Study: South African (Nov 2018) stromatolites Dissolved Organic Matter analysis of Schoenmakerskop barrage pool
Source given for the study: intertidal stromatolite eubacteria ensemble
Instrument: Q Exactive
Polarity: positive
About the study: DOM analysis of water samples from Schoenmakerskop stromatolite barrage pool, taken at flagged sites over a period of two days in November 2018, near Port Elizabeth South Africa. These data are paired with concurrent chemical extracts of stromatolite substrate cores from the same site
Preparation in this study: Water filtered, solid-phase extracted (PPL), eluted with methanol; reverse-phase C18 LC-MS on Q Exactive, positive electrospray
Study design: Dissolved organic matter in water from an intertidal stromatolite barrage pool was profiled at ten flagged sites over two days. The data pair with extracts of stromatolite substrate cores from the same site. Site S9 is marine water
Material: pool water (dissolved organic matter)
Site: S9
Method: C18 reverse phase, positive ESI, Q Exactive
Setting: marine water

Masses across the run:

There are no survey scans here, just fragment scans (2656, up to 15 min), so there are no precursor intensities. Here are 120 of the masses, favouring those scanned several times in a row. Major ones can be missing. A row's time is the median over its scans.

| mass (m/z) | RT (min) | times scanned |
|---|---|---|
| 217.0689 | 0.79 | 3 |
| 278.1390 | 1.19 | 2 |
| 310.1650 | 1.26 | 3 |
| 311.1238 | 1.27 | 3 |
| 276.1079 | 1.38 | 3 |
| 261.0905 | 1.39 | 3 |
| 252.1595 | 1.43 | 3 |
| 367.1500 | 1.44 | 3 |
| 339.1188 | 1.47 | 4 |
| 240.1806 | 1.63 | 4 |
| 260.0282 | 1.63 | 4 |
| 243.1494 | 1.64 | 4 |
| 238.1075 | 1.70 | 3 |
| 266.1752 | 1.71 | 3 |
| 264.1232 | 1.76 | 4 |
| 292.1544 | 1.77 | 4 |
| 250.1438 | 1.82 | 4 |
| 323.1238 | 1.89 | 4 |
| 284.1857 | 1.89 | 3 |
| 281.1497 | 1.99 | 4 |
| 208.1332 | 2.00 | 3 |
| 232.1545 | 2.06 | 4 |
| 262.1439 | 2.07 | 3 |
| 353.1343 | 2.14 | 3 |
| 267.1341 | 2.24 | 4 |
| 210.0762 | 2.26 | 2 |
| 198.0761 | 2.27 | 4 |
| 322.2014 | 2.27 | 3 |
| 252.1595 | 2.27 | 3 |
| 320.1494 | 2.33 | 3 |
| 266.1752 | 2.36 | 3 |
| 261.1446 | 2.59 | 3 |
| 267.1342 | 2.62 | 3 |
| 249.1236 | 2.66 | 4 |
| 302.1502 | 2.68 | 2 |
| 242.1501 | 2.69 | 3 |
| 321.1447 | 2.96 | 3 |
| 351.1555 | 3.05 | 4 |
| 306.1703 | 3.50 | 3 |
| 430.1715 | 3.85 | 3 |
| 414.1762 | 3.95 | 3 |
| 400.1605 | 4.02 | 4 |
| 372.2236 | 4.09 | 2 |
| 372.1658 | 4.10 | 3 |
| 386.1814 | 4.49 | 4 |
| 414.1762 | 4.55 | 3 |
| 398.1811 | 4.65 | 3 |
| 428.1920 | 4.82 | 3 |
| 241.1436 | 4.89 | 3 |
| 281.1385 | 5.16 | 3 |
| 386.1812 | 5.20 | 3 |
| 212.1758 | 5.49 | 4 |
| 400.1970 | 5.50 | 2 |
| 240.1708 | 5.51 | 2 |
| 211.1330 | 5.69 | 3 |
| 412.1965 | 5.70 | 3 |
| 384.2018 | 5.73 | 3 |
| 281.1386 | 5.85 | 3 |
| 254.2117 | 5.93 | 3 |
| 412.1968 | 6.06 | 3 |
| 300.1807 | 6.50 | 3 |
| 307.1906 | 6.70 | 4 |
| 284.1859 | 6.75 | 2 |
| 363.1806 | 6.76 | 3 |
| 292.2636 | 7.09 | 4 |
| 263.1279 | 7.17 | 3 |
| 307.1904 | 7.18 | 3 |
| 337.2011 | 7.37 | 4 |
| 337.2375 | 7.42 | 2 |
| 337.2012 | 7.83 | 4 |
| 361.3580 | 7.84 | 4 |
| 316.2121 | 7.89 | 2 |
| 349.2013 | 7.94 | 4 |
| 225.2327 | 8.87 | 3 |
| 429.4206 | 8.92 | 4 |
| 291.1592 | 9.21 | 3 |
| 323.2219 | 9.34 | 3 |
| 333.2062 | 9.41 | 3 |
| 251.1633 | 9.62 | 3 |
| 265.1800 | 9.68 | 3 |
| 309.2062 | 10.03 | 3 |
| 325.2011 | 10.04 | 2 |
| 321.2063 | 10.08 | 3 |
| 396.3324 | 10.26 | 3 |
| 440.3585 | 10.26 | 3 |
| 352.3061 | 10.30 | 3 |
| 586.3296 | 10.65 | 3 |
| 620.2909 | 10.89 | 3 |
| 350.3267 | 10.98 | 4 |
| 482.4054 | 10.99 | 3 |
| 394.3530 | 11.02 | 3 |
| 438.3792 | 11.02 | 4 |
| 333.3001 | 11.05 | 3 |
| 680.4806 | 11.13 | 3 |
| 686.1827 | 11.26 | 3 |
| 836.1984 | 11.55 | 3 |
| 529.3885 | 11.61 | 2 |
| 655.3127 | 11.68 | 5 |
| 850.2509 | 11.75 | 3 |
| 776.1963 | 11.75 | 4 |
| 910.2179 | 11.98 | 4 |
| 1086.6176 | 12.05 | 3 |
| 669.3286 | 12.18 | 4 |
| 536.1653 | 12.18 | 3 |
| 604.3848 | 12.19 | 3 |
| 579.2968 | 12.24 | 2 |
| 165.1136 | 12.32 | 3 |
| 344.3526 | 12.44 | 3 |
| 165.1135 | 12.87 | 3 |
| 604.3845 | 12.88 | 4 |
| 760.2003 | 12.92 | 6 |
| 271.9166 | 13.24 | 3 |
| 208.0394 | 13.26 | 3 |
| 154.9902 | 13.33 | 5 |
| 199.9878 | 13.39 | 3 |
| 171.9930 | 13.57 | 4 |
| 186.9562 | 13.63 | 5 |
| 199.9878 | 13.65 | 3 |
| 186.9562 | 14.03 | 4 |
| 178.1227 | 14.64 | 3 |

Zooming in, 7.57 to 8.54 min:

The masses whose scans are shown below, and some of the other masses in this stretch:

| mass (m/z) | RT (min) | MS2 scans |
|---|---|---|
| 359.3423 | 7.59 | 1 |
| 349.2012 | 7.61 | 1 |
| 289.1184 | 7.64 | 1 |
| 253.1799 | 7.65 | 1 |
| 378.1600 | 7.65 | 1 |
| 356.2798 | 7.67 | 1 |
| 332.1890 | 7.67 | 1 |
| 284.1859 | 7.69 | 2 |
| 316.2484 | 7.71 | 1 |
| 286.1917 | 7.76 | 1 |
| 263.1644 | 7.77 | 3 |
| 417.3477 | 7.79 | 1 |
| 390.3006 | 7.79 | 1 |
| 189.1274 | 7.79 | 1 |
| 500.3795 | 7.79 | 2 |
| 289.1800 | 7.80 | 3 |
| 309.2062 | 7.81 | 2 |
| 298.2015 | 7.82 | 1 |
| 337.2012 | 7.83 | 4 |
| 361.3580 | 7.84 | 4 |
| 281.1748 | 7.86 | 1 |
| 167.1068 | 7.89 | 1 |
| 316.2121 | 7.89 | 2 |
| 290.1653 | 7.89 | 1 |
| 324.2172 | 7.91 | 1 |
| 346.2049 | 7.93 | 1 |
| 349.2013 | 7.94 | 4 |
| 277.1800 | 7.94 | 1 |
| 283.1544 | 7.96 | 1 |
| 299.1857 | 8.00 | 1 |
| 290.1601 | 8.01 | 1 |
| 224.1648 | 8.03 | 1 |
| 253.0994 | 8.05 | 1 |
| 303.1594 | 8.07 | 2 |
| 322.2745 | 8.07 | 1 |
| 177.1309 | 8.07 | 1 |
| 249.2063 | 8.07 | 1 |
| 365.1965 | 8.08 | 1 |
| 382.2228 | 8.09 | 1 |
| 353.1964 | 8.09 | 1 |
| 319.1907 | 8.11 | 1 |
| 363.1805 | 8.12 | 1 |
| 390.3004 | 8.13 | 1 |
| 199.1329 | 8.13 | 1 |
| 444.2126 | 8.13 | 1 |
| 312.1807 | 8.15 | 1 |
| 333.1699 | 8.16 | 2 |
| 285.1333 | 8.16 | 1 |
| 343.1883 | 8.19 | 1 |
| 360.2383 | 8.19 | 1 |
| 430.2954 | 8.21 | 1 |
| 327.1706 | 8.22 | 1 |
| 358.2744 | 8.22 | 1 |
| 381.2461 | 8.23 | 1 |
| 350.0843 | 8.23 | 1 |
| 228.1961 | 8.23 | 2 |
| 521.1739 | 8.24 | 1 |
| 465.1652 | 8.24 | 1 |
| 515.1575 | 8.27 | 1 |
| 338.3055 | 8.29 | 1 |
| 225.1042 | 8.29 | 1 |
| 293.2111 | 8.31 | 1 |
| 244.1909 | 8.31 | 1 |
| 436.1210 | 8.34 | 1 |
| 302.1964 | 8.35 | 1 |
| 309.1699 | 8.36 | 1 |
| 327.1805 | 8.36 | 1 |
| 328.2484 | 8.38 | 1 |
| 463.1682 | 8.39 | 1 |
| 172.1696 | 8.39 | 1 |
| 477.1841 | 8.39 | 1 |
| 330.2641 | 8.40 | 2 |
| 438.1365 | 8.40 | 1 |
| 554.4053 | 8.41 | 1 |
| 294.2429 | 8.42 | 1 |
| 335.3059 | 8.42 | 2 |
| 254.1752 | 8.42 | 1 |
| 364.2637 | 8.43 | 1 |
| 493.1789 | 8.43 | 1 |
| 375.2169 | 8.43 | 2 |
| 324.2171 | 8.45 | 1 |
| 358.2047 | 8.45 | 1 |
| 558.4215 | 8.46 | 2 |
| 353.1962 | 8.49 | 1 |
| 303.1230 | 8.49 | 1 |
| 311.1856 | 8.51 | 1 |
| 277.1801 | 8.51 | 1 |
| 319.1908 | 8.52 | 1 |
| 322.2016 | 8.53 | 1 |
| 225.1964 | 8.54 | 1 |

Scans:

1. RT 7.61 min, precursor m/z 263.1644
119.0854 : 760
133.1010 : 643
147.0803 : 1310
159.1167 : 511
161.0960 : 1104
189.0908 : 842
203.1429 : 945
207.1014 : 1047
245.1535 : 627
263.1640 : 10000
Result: Composition C16H23O3+; not identified further.
Annotated peaks:
- 119.0854 C9H11+ loss of C7H12O3
- 133.1010 C10H13+ loss of C6H10O3
- 147.0803 C10H11O+ loss of C6H12O2
- 159.1167 C12H15+ loss of C4H8O3
- 161.0960 C11H13O+ loss of C5H10O2
- 189.0908 C12H13O2+ loss of C4H10O
- 203.1429 C14H19O+ loss of C2H4O2
- 207.1014 C12H15O3+ loss of C4H8
- 245.1535 C16H21O2+ loss of H2O
- 263.1640 C16H23O3+ (precursor)

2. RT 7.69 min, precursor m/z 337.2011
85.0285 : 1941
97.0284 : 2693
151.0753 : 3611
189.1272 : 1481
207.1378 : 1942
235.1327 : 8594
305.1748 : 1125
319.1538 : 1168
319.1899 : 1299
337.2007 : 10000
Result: Composition C19H29O5+; not identified further.
Annotated peaks:
- 85.0285 C4H5O2+
- 97.0284 C5H5O2+
- 151.0753 C9H11O2+ loss of C10H18O3
- 189.1272 C13H17O+ loss of C6H12O4
- 207.1378 C13H19O2+ loss of C6H10O3
- 235.1327 C14H19O3+ loss of C5H10O2
- 305.1748 C18H25O4+ loss of CH4O
- 319.1899 C19H27O4+ loss of H2O
- 337.2007 C19H29O5+ (precursor)

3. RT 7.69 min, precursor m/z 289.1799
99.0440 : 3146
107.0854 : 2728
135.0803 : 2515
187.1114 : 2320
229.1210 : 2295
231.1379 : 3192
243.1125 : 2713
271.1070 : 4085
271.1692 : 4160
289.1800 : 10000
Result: Composition C18H25O3+; not identified further.
Annotated peaks:
- 99.0440 C5H7O2+ loss of C13H18O
- 107.0854 C8H11+ loss of C10H14O3
- 135.0803 C9H11O+ loss of C9H14O2
- 187.1114 C13H15O+ loss of C5H10O2
- 231.1379 C15H19O2+ loss of C3H6O
- 271.1692 C18H23O2+ loss of H2O
- 289.1800 C18H25O3+ (precursor)

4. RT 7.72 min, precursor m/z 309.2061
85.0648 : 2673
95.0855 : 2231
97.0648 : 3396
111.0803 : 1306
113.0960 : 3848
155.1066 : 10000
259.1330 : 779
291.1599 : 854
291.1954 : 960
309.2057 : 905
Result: Composition C18H29O4+; not identified further.
Annotated peaks:
- 85.0648 C5H9O+
- 95.0855 C7H11+
- 97.0648 C6H9O+
- 111.0803 C7H11O+ loss of C11H18O3
- 113.0960 C7H13O+ loss of C11H16O3
- 155.1066 C9H15O2+ loss of C9H14O2
- 291.1954 C18H27O3+ loss of H2O
- 309.2057 C18H29O4+ (precursor)

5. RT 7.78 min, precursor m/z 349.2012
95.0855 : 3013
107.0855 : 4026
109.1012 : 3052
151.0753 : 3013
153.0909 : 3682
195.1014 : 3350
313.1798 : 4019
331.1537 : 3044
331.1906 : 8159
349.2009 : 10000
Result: Composition C20H29O5+; not identified further.
Annotated peaks:
- 95.0855 C7H11+
- 107.0855 C8H11+
- 109.1012 C8H13+
- 151.0753 C9H11O2+ loss of C11H18O3
- 153.0909 C9H13O2+ loss of C11H16O3
- 195.1014 C11H15O3+ loss of C9H14O2
- 313.1798 C20H25O3+ loss of 2 H2O
- 331.1906 C20H27O4+ loss of H2O
- 349.2009 C20H29O5+ (precursor)

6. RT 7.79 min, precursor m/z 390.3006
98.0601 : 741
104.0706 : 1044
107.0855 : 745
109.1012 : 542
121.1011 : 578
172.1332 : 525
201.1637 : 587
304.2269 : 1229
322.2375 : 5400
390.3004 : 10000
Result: C24H40NO3+; most likely C24H39NO3 as [M+H]+. No structure assigned.
Annotated peaks:
- 98.0601 C5H8NO+
- 104.0706 C4H10NO2+
- 107.0855 C8H11+
- 109.1012 C8H13+
- 121.1011 C9H13+
- 172.1332 C9H18NO2+
- 201.1637 C15H21+ loss of C9H19NO3
- 304.2269 C19H30NO2+ loss of C5H10O
- 322.2375 C19H32NO3+ loss of C5H8
- 390.3004 C24H40NO3+ (precursor)

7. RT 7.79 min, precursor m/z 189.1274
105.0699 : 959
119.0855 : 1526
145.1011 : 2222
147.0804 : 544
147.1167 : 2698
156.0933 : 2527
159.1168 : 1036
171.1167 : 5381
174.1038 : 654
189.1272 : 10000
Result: Composition C13H17O+; not identified further.
Annotated peaks:
- 105.0699 C8H9+ loss of C5H8O
- 119.0855 C9H11+ loss of C4H6O
- 145.1011 C11H13+ loss of C2H4O
- 147.0804 C10H11O+ loss of C3H6
- 147.1167 C11H15+ loss of C2H2O
- 156.0933 C12H12+•
- 159.1168 C12H15+ loss of CH2O
- 171.1167 C13H15+ loss of H2O
- 174.1038 C12H14O+•
- 189.1272 C13H17O+ (precursor)

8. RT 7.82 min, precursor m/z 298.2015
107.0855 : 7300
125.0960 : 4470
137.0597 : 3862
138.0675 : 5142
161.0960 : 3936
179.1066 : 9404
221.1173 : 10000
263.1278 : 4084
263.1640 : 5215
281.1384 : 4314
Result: C16H28NO4+; most likely C16H24O4 as [M+NH4]+. No structure assigned.
Annotated peaks:
- 107.0855 C8H11+ loss of C8H17NO4
- 125.0960 C8H13O+ loss of C8H15NO3
- 137.0597 C8H9O2+ loss of C8H19NO2
- 138.0675 C8H10O2+•
- 161.0960 C11H13O+
- 179.1066 C11H15O2+ loss of C5H13NO2
- 221.1173 C13H17O3+
- 263.1640 C16H23O3+ loss of H2O + NH3

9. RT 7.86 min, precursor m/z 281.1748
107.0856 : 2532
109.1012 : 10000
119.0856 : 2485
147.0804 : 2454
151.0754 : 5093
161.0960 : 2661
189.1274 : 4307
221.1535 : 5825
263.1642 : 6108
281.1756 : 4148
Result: Composition C16H25O4+; not identified further.
Annotated peaks:
- 107.0856 C8H11+ loss of C8H14O4
- 109.1012 C8H13+ loss of C8H12O4
- 119.0856 C9H11+ loss of C7H14O4
- 147.0804 C10H11O+ loss of C6H14O3
- 151.0754 C9H11O2+ loss of C7H14O2
- 161.0960 C11H13O+ loss of C5H12O3
- 189.1274 C13H17O+ loss of C3H8O3
- 221.1535 C14H21O2+ loss of C2H4O2
- 263.1642 C16H23O3+ loss of H2O
- 281.1756 C16H25O4+ (precursor)

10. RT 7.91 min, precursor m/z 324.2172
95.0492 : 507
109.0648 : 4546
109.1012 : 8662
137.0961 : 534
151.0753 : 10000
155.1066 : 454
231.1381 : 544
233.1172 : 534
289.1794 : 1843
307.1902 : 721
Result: Composition C18H30NO4+; not identified further.
Annotated peaks:
- 95.0492 C6H7O+
- 109.0648 C7H9O+
- 109.1012 C8H13+
- 137.0961 C9H13O+ loss of C9H17NO3
- 151.0753 C9H11O2+ loss of C9H19NO2
- 155.1066 C9H15O2+ loss of C9H15NO2
- 231.1381 C15H19O2+
- 289.1794 C18H25O3+ loss of H2O + NH3
- 307.1902 C18H27O4+ loss of NH3

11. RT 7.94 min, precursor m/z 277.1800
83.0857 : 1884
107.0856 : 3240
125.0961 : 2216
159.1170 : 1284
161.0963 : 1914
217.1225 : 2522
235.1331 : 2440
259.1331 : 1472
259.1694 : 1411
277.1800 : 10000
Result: Composition C17H25O3+; not identified further.
Annotated peaks:
- 83.0857 C6H11+ loss of C11H14O3
- 107.0856 C8H11+ loss of C9H14O3
- 125.0961 C8H13O+ loss of C9H12O2
- 159.1170 C12H15+ loss of C5H10O3
- 161.0963 C11H13O+ loss of C6H12O2
- 217.1225 C14H17O2+ loss of C3H8O
- 235.1331 C14H19O3+ loss of C3H6
- 259.1694 C17H23O2+ loss of H2O
- 277.1800 C17H25O3+ (precursor)

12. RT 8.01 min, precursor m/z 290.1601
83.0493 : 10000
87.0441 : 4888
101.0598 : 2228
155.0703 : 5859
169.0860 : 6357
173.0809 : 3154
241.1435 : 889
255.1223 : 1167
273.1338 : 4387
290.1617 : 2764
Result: C13H24NO6+; most likely C13H20O6 as [M+NH4]+. No structure assigned.
Annotated peaks:
- 83.0493 C5H7O+
- 87.0441 C4H7O2+
- 101.0598 C5H9O2+ loss of C8H15NO4
- 155.0703 C8H11O3+ loss of C5H13NO3
- 169.0860 C9H13O3+ loss of C4H11NO3
- 173.0809 C8H13O4+ loss of C5H11NO2
- 255.1223 C13H19O5+ loss of H2O + NH3
- 273.1338 C13H21O6+ loss of NH3
- 290.1617 C13H24NO6+ (precursor)
Ranked candidates for C13H20O6 [M+NH4]+:
- 10% CC1CCC(=O)OC(C)CC(=O)OC(C)CC(=O)O1 (in silico)
- 9% CCC1CC(=O)OC(C)CC(=O)OC(C)CC(=O)O1
- 81% something else

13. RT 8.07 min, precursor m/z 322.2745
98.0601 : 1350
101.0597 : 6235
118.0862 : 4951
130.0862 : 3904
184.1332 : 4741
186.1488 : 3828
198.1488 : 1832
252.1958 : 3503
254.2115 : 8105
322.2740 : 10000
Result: C20H36NO2+; most likely C20H35NO2 as [M+H]+. No structure assigned.
Annotated peaks:
- 98.0601 C5H8NO+
- 101.0597 C5H9O2+
- 118.0862 C5H12NO2+
- 130.0862 C6H12NO2+ loss of C14H24
- 184.1332 C10H18NO2+ loss of C10H18
- 186.1488 C10H20NO2+ loss of C10H16
- 198.1488 C11H20NO2+ loss of C9H16
- 252.1958 C15H26NO2+ loss of C5H10
- 254.2115 C15H28NO2+ loss of C5H8
- 322.2740 C20H36NO2+ (precursor)

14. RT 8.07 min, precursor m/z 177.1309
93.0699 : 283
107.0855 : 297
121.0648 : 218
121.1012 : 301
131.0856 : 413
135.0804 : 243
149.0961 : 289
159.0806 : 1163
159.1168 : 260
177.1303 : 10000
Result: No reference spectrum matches. No confident formula.

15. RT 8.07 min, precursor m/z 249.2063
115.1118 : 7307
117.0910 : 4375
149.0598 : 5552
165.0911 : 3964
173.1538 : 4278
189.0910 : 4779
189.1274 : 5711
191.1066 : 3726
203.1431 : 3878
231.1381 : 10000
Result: Best ion formula, uncertain: C13H29O4+. A better scan would help confirm this. Some main peaks are unassigned, so the spectrum may be mixed.

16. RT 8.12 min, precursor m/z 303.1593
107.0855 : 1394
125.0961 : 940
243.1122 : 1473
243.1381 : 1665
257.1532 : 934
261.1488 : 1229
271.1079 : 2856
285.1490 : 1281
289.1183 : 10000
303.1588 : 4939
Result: Best ion formula, uncertain: C18H23O4+. Some main peaks are unassigned, so the spectrum may be mixed.

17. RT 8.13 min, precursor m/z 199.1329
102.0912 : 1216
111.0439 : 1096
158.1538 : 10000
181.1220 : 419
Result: C11H19O3+; most likely C11H18O3 as [M+H]+. No structure assigned. Some main peaks are unassigned, so the spectrum may be mixed.

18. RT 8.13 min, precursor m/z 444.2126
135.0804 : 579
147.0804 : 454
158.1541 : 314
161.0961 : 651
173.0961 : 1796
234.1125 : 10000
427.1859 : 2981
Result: [M+NH4]+ of C23H26N2O6, probably CC(C)(c1ccc(OCC2CNC(=O)O2)cc1)c1ccc(OCC2CNC(=O)O2)cc1. Class: Benzene and substituted derivatives.
Annotated peaks:
- 135.0804 C9H11O+
- 147.0804 C10H11O+
- 161.0961 C11H13O+
- 173.0961 C12H13O+
- 234.1125 C13H16NO3+ from *C(C)(C)c1ccc(OCC2CNC(=O)O2)cc1
- 427.1859 C23H27N2O6+ loss of NH3
Ranked candidates for C23H26N2O6 [M+NH4]+:
- 71% CC(C)(c1ccc(OCC2CNC(=O)O2)cc1)c1ccc(OCC2CNC(=O)O2)cc1
- 29% something else

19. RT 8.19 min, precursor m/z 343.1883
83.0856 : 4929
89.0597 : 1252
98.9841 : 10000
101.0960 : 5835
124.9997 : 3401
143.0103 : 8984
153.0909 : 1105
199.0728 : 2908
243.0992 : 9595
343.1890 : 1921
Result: [M+H]+ of C14H31O7P; best candidate, uncertain: bis(2-butoxyethyl) 2-hydroxyethyl phosphate, CCCCOCCOP(=O)(OCCO)OCCOCCCC. Class: Organic phosphoric acids and derivatives.
Annotated peaks:
- 83.0856 C6H11+
- 89.0597 C4H9O2+
- 98.9841 H4O4P+
- 101.0960 C6H13O+
- 124.9997 C2H6O4P+
- 143.0103 C2H8O5P+
- 153.0909 C9H13O2+
- 199.0728 C6H16O5P+ loss of C8H16O2
- 243.0992 C8H20O6P+ loss of C6H12O
- 343.1890 C14H32O7P+ (precursor)
Ranked candidates for C14H31O7P [M+H]+:
- 63% bis(2-butoxyethyl) 2-hydroxyethyl phosphate, CCCCOCCOP(=O)(OCCO)OCCOCCCC
- 5% CCCCOCCOCCOP(=O)(O)OCCOCCCC (in silico)
- 32% something else

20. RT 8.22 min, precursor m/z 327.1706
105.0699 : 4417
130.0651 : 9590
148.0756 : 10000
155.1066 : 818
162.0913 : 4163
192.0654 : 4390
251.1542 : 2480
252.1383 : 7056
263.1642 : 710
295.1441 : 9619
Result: Tentatively COC(=O)NCCc1ccccc1C(=O)NCCc1ccccc1 or a related isomer (C19H22N2O3, [M+H]+). Class: Benzene and substituted derivatives.
Annotated peaks:
- 105.0699 C8H9+
- 130.0651 C9H8N+ loss of C10H15NO3
- 148.0756 C9H10NO+ loss of C10H13NO2
- 155.1066 C9H15O2+ loss of C10H8N2O
- 162.0913 C10H12NO+ loss of C9H11NO2
- 192.0654 C10H10NO3+ loss of C9H13N
- 251.1542 C17H19N2+ loss of C2H4O3
- 252.1383 C17H18NO+ loss of C2H5NO2
- 295.1441 C18H19N2O2+ loss of CH4O
Ranked candidates for C19H22N2O3 [M+H]+:
- 37% COC(=O)NCCc1ccccc1C(=O)NCCc1ccccc1
- 63% something else

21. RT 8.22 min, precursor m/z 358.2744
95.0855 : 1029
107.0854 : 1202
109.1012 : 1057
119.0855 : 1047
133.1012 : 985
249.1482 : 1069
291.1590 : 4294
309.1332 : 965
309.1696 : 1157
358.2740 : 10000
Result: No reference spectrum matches. No confident formula. Small ions: 133.1012 C10H13+, 119.0855 C9H11+, 109.1012 C8H13+, 107.0854 C8H11+, 95.0855 C7H11+.

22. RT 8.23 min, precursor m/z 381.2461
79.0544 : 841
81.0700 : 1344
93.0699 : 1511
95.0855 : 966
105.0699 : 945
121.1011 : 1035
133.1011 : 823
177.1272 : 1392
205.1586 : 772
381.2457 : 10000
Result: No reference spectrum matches. Formula candidates: C22H37O3S+ 0.55. Under C22H37O3S+: fragments: 205.1586 C14H21O+, 177.1272 C12H17O+, 133.1011 C10H13+, 121.1011 C9H13+, 105.0699 C8H9+, 95.0855 C7H11+, 93.0699 C7H9+, 81.0700 C6H9+, 79.0544 C6H7+.

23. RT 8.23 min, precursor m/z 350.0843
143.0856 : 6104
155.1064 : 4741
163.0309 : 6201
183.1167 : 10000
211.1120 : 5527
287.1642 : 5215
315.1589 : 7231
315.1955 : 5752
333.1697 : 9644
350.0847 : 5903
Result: [M+H]+ of C16H22Cl3NO; best candidate, uncertain: CC12C=C(C=CN=C(Cl)Cl)CCC1C(C)(C)C(Cl)C(O)C2.
Annotated peaks:
- 143.0856 C11H11+
- 163.0309 C10H8Cl+
- 183.1167 C14H15+
- 211.1120 C12H18ClN+•
- 350.0847 C16H23Cl3NO+ (precursor)
Ranked candidates for C16H22Cl3NO [M+H]+:
- 70% CC12C=C(C=CN=C(Cl)Cl)CCC1C(C)(C)C(Cl)C(O)C2
- 30% something else

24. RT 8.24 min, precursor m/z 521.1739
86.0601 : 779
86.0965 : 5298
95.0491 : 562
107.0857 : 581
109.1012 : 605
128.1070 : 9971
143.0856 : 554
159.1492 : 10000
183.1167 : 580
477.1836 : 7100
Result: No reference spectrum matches. Formula candidates: C28H29N2O6S+ 0.23. Neutral losses: CO2 to 477.1836. Small ions: 159.1492 C8H19N2O+, 143.0856 C11H11+, 128.1070 C7H14NO+, 109.1012 C8H13+, 107.0857 C8H11+, 95.0491 C6H7O+, 86.0965 C5H12N+, 86.0601 C4H8NO+.

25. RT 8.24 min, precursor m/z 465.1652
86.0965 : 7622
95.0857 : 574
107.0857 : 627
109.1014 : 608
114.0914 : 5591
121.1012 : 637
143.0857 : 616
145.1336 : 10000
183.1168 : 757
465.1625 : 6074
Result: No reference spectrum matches. Formula candidates: C25H25N2O7+ 0.37; C17H29N4O9S+ 0.26. Small ions: 145.1336 C7H17N2O+, 143.0857 C11H11+, 121.1012 C9H13+, 114.0914 C6H12NO+, 109.1014 C8H13+, 107.0857 C8H11+, 95.0857 C7H11+, 86.0965 C5H12N+.

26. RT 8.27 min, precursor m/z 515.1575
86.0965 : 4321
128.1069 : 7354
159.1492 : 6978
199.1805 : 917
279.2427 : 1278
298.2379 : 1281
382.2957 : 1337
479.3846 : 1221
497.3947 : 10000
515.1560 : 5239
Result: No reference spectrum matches. No confident formula. Small ions: 159.1492 C8H19N2O+, 128.1069 C7H14NO+, 86.0965 C5H12N+.

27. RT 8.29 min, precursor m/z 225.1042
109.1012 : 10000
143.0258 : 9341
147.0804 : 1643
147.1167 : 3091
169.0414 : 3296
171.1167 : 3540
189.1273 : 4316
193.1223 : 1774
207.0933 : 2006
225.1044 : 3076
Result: C13H18ClO+; most likely C13H17ClO as [M+H]+. No structure assigned.
Annotated peaks:
- 109.1012 C8H13+ loss of C5H5ClO
- 143.0258 C7H8ClO+ loss of C6H10
- 147.0804 C10H11O+ loss of C3H7Cl
- 147.1167 C11H15+ loss of C2H3ClO
- 169.0414 C9H10ClO+ loss of C4H8
- 171.1167 C13H15+
- 189.1273 C13H17O+ loss of HCl
- 207.0933 C13H16Cl+ loss of H2O
- 225.1044 C13H18ClO+ (precursor)

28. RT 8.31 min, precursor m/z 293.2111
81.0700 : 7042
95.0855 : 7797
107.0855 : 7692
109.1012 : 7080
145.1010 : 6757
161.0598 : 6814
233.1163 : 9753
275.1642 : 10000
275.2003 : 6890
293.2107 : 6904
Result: Composition C18H29O3+; not identified further.
Annotated peaks:
- 81.0700 C6H9+
- 95.0855 C7H11+ loss of C11H18O3
- 107.0855 C8H11+ loss of C10H18O3
- 109.1012 C8H13+ loss of C10H16O3
- 145.1010 C11H13+ loss of C7H16O3
- 161.0598 C10H9O2+
- 275.2003 C18H27O2+ loss of H2O
- 293.2107 C18H29O3+ (precursor)

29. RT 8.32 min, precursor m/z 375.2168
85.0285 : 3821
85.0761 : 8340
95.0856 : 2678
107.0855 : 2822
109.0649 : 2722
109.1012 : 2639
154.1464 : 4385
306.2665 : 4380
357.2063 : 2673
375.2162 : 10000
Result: C22H31O5+; most likely C22H30O5 as [M+H]+. No structure assigned.
Annotated peaks:
- 85.0285 C4H5O2+
- 95.0856 C7H11+
- 107.0855 C8H11+
- 109.0649 C7H9O+
- 109.1012 C8H13+
- 357.2063 C22H29O4+ loss of H2O
- 375.2162 C22H31O5+ (precursor)

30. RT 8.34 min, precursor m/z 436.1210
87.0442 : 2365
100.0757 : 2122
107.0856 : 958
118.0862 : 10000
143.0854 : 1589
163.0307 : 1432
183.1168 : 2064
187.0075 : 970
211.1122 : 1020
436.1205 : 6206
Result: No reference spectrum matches. No confident formula. Small ions: 143.0854 C11H11+, 118.0862 C5H12NO2+, 107.0856 C8H11+, 100.0757 C5H10NO+, 87.0442 C4H7O2+.

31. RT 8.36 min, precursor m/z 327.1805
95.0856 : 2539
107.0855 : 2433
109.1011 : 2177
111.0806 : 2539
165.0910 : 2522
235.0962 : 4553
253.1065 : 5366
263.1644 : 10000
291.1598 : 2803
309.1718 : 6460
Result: C17H27O6+; most likely C17H26O6 as [M+H]+. No structure assigned.
Annotated peaks:
- 95.0856 C7H11+
- 107.0855 C8H11+
- 109.1011 C8H13+
- 111.0806 C7H11O+
- 165.0910 C10H13O2+ loss of C7H14O4
- 253.1065 C13H17O5+ loss of C4H10O
- 263.1644 C16H23O3+ loss of CH2O2 + H2O
- 291.1598 C17H23O4+ loss of 2 H2O

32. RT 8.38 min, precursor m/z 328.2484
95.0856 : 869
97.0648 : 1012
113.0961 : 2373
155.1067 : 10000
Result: C18H34NO4+; most likely C18H30O4 as [M+NH4]+. No structure assigned.
Annotated peaks:
- 95.0856 C7H11+
- 97.0648 C6H9O+
- 113.0961 C7H13O+
- 155.1067 C9H15O2+ loss of C9H19NO2

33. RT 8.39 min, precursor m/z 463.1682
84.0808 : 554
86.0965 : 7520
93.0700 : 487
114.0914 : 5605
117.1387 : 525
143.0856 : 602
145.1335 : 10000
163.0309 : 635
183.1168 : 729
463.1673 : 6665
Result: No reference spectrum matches. Formula candidates: C26H27N2O4S+ 0.09; C20H28N2NaO9+ 0.08. Small ions: 145.1335 C7H17N2O+, 143.0856 C11H11+, 117.1387 C6H17N2+, 114.0914 C6H12NO+, 86.0965 C5H12N+, 84.0808 C5H10N+.

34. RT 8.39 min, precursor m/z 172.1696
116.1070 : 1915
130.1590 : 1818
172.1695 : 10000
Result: C10H22NO+; most likely C10H21NO as [M+H]+. No structure assigned. Class: Carboxylic acids and derivatives.
Annotated peaks:
- 116.1070 C6H14NO+ loss of C4H8
- 130.1590 C8H20N+ loss of C2H2O
- 172.1695 C10H22NO+ (precursor)
Ranked candidates for C10H21NO [M+H]+:
- 39% N,N-Dibutylacetamide, CCCCN(CCCC)C(C)=O
- 61% something else

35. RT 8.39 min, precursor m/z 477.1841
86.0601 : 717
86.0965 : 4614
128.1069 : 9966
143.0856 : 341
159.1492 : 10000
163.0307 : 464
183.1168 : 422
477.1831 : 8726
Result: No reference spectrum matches. Formula candidates: C27H29N2O4S+ 0.27. Small ions: 159.1492 C8H19N2O+, 128.1069 C7H14NO+, 86.0965 C5H12N+, 86.0601 C4H8NO+.

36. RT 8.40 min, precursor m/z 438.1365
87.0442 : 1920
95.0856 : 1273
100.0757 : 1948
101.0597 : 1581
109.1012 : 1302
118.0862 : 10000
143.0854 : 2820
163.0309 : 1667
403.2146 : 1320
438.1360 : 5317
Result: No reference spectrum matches. Formula candidates: C15H24N3O12+ 0.14; C24H24NO5S+ 0.09. Small ions: 143.0854 C11H11+, 118.0862 C5H12NO2+, 109.1012 C8H13+, 101.0597 C5H9O2+, 100.0757 C5H10NO+, 95.0856 C7H11+, 87.0442 C4H7O2+.

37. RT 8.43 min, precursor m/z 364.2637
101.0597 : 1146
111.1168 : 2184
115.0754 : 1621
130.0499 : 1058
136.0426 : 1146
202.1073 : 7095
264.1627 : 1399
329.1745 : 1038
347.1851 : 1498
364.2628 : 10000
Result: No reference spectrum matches. No confident formula. Small ions: 130.0499 C5H8NO3+, 115.0754 C6H11O2+, 111.1168 C8H15+, 101.0597 C5H9O2+.

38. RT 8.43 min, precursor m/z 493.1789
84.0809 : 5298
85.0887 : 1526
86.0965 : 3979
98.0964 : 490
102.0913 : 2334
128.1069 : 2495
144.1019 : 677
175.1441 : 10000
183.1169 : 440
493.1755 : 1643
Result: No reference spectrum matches. Formula candidates: C27H29N2O5S+ 0.10. Small ions: 144.1019 C7H14NO2+, 128.1069 C7H14NO+, 102.0913 C5H12NO+, 86.0965 C5H12N+, 84.0809 C5H10N+.

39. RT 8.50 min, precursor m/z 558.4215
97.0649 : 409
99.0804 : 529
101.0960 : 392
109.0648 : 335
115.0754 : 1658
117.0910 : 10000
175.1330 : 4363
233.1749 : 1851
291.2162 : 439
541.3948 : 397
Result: [M+NH4]+ of C27H56O10; best candidate, uncertain: PPG (9), CC(O)COC(C)COC(C)COC(C)COC(C)COC(C)COC(C)COC(C)COC(C)CO. Class: Organooxygen compounds.
Annotated peaks:
- 97.0649 C6H9O+
- 99.0804 C6H11O+
- 115.0754 C6H11O2+
- 117.0910 C6H13O2+
- 175.1330 C9H19O3+
- 233.1749 C12H25O4+
- 291.2162 C15H31O5+
Ranked candidates for C27H56O10 [M+NH4]+:
- 65% PPG (9), CC(O)COC(C)COC(C)COC(C)COC(C)COC(C)COC(C)COC(C)COC(C)CO
- 35% something else

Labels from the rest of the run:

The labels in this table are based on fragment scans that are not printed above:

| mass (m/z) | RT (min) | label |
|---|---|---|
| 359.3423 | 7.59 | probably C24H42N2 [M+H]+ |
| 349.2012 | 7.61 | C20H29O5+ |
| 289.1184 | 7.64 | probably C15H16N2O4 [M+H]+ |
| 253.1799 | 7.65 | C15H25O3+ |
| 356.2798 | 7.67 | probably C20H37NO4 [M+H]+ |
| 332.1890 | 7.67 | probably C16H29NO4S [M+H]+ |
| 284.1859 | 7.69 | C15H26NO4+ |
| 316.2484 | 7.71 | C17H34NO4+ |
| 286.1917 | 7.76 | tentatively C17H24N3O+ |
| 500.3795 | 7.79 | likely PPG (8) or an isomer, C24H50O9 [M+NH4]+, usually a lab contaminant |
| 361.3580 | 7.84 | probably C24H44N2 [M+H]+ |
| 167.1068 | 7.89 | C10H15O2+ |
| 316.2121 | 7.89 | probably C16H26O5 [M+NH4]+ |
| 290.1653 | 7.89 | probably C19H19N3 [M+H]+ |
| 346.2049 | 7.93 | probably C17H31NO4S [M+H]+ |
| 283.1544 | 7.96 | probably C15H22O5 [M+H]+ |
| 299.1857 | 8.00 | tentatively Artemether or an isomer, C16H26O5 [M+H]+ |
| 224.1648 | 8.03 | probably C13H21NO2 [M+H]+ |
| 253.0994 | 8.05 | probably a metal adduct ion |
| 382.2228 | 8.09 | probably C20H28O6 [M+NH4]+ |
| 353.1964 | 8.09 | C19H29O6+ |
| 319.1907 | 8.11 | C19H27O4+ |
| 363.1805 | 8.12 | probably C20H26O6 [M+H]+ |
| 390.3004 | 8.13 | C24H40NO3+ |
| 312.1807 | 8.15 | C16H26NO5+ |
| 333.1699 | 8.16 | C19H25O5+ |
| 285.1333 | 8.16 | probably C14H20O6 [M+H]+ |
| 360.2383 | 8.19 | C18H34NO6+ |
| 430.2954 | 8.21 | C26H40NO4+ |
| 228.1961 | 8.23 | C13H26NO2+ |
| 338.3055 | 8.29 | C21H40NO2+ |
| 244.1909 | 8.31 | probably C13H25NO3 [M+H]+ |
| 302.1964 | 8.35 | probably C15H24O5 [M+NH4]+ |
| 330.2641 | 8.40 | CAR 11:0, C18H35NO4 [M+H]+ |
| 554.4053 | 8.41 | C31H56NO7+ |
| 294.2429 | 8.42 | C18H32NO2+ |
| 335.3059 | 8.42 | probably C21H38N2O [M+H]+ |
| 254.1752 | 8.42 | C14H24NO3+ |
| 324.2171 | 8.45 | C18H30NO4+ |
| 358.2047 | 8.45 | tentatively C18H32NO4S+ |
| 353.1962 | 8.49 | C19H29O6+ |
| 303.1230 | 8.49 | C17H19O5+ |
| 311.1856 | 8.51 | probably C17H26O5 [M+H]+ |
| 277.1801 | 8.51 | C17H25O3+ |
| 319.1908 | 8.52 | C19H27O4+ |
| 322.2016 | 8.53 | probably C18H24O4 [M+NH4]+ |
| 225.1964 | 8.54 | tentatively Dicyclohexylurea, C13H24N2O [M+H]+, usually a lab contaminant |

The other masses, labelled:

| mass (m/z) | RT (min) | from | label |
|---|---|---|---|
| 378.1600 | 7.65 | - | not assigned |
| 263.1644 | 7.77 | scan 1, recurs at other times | C16H23O3+ (perhaps background, or a peak's tail) |
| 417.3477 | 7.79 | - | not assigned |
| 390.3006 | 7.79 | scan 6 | probably C24H39NO3 [M+H]+ |
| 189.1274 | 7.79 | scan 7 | C13H17O+ |
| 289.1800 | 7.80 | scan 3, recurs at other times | C18H25O3+ (perhaps background, or a peak's tail) |
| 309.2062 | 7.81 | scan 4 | C18H29O4+ |
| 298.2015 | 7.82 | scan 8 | probably C16H24O4 [M+NH4]+ |
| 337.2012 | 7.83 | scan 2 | C19H29O5+ |
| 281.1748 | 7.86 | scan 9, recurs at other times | C16H25O4+ (perhaps background, or a peak's tail) |
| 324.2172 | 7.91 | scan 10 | C18H30NO4+ |
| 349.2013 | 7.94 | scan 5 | C20H29O5+ |
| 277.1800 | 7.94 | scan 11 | C17H25O3+ |
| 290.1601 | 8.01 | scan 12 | probably C13H20O6 [M+NH4]+ |
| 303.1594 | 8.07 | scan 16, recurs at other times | tentatively C18H23O4+ (the spectrum may be mixed) (perhaps background, or a peak's tail) |
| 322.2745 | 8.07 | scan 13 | probably C20H35NO2 [M+H]+ |
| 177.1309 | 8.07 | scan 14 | not assigned |
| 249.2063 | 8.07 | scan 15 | tentatively C13H29O4+ (the spectrum may be mixed) |
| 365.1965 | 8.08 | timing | probably [M+H]+ of the molecule that gives 382.2228 (C20H28O6) |
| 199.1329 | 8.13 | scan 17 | probably C11H18O3 [M+H]+ (the spectrum may be mixed) |
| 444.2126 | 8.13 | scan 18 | likely CC(C)(c1ccc(OCC2CNC(=O)O2)cc1)c1ccc(OCC2CNC(=O)O2)cc1, C23H26N2O6 [M+NH4]+, usually a lab contaminant |
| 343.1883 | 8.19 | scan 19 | tentatively bis(2-butoxyethyl) 2-hydroxyethyl phosphate, C14H31O7P [M+H]+, usually a lab contaminant |
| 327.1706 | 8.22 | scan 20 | tentatively COC(=O)NCCc1ccccc1C(=O)NCCc1ccccc1 or an isomer, C19H22N2O3 [M+H]+ |
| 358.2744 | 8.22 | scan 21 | not assigned |
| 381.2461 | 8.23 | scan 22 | not assigned |
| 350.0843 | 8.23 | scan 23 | tentatively CC12C=C(C=CN=C(Cl)Cl)CCC1C(C)(C)C(Cl)C(O)C2, C16H22Cl3NO [M+H]+ |
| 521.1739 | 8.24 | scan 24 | not assigned |
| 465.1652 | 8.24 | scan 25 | not assigned |
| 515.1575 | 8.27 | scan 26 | not assigned |
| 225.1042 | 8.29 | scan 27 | probably C13H17ClO [M+H]+ |
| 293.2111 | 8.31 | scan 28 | C18H29O3+ |
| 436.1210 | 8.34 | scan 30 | not assigned |
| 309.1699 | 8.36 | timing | probably [M+H-H2O]+ of the molecule that gives 327.1805 (C17H26O6) |
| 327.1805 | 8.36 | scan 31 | probably C17H26O6 [M+H]+ |
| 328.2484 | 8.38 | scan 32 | probably C18H30O4 [M+NH4]+ |
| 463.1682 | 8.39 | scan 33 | not assigned |
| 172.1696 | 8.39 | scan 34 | probably C10H21NO [M+H]+ |
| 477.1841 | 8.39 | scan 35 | not assigned |
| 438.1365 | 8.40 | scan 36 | not assigned |
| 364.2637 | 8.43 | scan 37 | not assigned |
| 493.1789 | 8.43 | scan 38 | not assigned |
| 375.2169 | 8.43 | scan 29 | probably C22H30O5 [M+H]+ |
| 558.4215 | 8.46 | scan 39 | tentatively PPG (9), C27H56O10 [M+NH4]+, usually a lab contaminant |

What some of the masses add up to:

- At 8.09 min, 2 masses probably come from one molecule, C20H28O6: 382.2228 [M+NH4]+ and 365.1965 [M+H]+.
- At 8.36 min, 2 masses probably come from one molecule, C17H26O6: 327.1805 [M+H]+ and 309.1699 [M+H-H2O]+.